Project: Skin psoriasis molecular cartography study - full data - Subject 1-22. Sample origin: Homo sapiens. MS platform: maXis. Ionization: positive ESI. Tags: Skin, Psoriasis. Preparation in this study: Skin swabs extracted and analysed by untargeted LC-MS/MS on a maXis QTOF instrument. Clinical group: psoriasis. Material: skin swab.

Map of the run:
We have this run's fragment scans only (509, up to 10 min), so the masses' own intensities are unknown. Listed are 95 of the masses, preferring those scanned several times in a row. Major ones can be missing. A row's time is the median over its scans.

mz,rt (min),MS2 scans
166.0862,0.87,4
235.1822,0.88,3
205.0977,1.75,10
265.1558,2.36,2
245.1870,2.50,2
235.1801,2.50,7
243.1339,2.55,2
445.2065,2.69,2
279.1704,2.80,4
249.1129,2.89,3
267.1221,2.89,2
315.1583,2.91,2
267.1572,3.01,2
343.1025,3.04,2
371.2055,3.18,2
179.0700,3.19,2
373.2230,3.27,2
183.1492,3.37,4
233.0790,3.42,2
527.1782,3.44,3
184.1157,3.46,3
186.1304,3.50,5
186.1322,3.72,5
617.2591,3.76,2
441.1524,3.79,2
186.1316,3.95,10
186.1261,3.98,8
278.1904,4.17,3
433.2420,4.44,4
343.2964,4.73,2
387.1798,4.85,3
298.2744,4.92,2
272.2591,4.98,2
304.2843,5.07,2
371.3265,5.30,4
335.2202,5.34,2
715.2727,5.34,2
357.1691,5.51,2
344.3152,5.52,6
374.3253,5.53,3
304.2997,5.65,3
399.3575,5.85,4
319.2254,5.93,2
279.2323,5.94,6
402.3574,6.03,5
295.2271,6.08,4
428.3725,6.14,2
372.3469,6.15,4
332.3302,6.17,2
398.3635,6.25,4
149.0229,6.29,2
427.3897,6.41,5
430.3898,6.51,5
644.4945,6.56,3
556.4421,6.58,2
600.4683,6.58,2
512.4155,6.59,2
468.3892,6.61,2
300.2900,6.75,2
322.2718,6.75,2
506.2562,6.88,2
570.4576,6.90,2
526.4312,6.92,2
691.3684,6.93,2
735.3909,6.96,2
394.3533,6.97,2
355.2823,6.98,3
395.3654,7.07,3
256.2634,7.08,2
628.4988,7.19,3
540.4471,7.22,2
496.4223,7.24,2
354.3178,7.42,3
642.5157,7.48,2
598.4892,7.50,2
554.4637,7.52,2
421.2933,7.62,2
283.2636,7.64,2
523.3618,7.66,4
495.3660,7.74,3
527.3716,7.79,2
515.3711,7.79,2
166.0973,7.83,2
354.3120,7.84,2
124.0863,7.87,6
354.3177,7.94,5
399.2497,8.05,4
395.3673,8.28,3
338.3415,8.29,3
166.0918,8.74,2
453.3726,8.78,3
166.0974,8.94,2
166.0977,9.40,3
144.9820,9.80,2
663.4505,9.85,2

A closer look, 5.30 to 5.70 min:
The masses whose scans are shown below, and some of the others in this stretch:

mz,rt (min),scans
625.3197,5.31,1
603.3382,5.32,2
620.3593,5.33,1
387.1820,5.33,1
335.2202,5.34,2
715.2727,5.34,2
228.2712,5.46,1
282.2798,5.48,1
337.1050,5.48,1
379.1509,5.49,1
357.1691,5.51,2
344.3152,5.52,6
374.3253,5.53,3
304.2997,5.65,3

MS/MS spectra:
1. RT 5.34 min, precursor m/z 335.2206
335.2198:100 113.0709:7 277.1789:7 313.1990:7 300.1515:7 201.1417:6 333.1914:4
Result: Tentative composition C20H31O4+. This scan alone may not settle the call.

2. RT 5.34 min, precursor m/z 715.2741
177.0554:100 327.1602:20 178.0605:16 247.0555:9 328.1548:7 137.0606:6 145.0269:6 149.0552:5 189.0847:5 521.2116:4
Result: [M+H]+ of C40H42O12; best candidate, uncertain: COc1cc(C=CC(=O)OCC(Cc2ccc(O)c(OC)c2)C(COC(=O)C=Cc2ccc(O)c(OC)c2)Cc2ccc(O)c(OC)c2)ccc1O.
Fragment ions:
521.2116 C37H29O3+
327.1602 C20H23O4+
177.0554 C10H9O3+
137.0606 C8H9O2+
Structure candidates for C40H42O12 [M+H]+, most likely first:
COc1cc(C=CC(=O)OCC(Cc2ccc(O)c(OC)c2)C(COC(=O)C=Cc2ccc(O)c(OC)c2)Cc2ccc(O)c(OC)c2)ccc1O, p=0.69
COc1ccc(C=CC(=O)OCC(Cc2ccc(O)c(OC)c2)C(COC(=O)C=Cc2ccc(O)c(OC)c2)Cc2ccc(O)c(OC)c2)cc1O, p=0.04
none of these, p=0.27

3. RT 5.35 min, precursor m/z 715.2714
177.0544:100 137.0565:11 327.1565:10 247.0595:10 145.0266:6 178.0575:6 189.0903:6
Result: [M+H]+ of C40H42O12; best candidate, uncertain: COc1cc(C=CC(=O)OCC(Cc2ccc(O)c(OC)c2)C(COC(=O)C=Cc2ccc(O)c(OC)c2)Cc2ccc(O)c(OC)c2)ccc1O. Class: Dibenzylbutane lignans.
Fragment ions:
327.1565 C20H23O4+
247.0595 C13H11O5+
189.0903 C12H13O2+
177.0544 C10H9O3+
Structure candidates for C40H42O12 [M+H]+, most likely first:
COc1cc(C=CC(=O)OCC(Cc2ccc(O)c(OC)c2)C(COC(=O)C=Cc2ccc(O)c(OC)c2)Cc2ccc(O)c(OC)c2)ccc1O, p=0.70
COc1ccc(C=CC(=O)OCC(Cc2ccc(O)c(OC)c2)C(COC(=O)C=Cc2ccc(O)c(OC)c2)Cc2ccc(O)c(OC)c2)cc1O, p=0.04
none of these, p=0.26

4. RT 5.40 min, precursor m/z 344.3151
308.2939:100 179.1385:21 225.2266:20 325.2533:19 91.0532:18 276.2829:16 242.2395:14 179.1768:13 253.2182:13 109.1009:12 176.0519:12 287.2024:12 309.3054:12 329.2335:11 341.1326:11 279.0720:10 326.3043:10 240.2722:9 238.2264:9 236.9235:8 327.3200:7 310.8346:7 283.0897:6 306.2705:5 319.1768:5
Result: Tentatively the lipid Cer 20:0;O2 (C20H41NO3, [M+H]+).

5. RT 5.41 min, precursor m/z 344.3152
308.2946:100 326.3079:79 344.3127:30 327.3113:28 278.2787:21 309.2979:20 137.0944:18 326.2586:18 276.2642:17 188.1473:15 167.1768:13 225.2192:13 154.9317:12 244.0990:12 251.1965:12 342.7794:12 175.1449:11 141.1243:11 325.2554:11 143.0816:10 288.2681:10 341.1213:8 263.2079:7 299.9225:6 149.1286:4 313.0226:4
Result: Ion C20H42NO3+, likely [M+H]+ of C20H41NO3; structure open.

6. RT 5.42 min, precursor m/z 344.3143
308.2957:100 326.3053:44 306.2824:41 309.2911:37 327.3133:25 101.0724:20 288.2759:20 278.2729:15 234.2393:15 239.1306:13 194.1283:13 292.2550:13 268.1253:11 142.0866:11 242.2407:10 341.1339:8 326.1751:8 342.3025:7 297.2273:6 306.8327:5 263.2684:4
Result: Ion C20H42NO3+, likely [M+H]+ of C20H41NO3; structure open.

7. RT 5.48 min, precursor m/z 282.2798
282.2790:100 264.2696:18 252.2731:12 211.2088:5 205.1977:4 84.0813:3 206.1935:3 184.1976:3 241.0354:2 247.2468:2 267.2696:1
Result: Ion C18H36NO+, likely [M+H]+ of C18H35NO; structure open.

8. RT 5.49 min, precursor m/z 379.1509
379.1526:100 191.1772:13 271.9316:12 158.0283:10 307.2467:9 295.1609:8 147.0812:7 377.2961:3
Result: Tentative composition C21H24NaO5+. Another ion of the same compound would help confirm this.

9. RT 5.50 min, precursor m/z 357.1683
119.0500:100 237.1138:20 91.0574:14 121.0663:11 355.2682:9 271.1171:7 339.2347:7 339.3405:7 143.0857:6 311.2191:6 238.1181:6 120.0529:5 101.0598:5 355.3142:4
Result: Tentative composition C21H25O5+. This scan alone may not settle the call.
Fragment ions:
143.0857 C11H11+
119.0500 C8H7O+
101.0598 C5H9O2+

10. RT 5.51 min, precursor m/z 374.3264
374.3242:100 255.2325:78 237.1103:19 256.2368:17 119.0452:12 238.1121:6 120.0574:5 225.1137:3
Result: Tentative composition C21H44NO4+. This scan alone may not settle the call.
Fragment ions:
374.3242 C21H44NO4+ (precursor)
255.2325 C16H31O2+ loss of C5H13NO2

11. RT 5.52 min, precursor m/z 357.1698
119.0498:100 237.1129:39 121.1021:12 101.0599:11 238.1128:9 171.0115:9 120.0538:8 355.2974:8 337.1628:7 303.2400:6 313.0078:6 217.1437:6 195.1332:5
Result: Ion C21H25O5+, likely [M+H]+ of C21H24O5; structure open.
Fragment ions:
237.1129 C13H17O4+ loss of C8H8O
121.1021 C9H13+
119.0498 C8H7O+
101.0599 C5H9O2+

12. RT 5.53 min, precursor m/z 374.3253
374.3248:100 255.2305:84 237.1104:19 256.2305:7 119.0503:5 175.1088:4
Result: Tentative composition C21H44NO4+. This scan alone may not settle the call.
Fragment ions:
374.3248 C21H44NO4+ (precursor)
255.2305 C16H31O2+ loss of C5H13NO2

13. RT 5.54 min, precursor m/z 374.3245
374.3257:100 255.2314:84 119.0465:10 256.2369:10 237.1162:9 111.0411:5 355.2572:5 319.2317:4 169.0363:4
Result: Tentative composition C21H44NO4+. This scan alone may not settle the call.
Fragment ions:
374.3257 C21H44NO4+ (precursor)
255.2314 C16H31O2+ loss of C5H13NO2

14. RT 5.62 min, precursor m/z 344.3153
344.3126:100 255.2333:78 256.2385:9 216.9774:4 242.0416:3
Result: The ion is C20H42NO3+. This scan alone may not settle the call.
Fragment ions:
344.3126 C20H42NO3+ (precursor)
255.2333 C16H31O2+ loss of C4H11NO

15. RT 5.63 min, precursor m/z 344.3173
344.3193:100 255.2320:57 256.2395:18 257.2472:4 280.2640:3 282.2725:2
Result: Candidate ion formulas, none certain: C20H42NO3+, score 0.31. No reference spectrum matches.

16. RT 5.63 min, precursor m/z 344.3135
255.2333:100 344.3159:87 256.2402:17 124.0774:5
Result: The ion is C20H42NO3+. This scan alone may not settle the call.
Fragment ions:
344.3159 C20H42NO3+ (precursor)
255.2333 C16H31O2+ loss of C4H11NO

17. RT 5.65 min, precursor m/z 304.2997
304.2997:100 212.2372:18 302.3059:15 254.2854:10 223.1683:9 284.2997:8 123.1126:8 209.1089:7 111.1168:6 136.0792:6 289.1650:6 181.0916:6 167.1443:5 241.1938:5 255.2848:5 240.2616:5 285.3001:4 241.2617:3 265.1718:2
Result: The ion is C21H38N+.

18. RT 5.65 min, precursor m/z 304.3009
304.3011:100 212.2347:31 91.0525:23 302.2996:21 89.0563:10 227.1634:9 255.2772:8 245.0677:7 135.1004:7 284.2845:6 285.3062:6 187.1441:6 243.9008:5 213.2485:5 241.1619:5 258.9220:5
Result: Tentative composition C21H38N+.

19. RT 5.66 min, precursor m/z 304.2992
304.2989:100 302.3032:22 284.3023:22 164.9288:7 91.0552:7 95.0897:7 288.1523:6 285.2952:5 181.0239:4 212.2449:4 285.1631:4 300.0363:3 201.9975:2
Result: The ion is C21H38N+. This scan alone may not settle the call.

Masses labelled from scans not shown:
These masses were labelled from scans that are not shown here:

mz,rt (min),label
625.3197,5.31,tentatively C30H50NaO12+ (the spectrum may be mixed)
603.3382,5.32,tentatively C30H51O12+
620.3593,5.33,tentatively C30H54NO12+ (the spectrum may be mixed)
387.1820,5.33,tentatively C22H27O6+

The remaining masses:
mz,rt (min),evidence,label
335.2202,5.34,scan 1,tentatively C20H31O4+
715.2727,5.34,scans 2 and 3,"tentatively COc1cc(C=CC(=O)OCC(Cc2ccc(O)c(OC)c2)C(COC(=O)C=Cc2ccc(O)c(OC)c2)Cc2ccc(O)c(OC)c2)ccc1O, C40H42O12 [M+H]+"
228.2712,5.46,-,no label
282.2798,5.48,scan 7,probably C18H35NO [M+H]+
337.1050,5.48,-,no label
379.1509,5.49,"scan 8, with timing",probably [M+Na]+ of the molecule that gives 357.1691 (C21H24O5)
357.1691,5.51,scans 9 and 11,probably C21H24O5 [M+H]+
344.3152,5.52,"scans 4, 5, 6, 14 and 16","tentatively Cer 20:0;O2, C20H41NO3 [M+H]+"
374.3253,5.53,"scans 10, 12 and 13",tentatively C21H44NO4+
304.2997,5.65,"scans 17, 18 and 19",probably C21H38N+

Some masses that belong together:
- At 5.51 min, 2 masses probably come from one molecule, C21H24O5: 357.1691 [M+H]+ and 379.1509 [M+Na]+.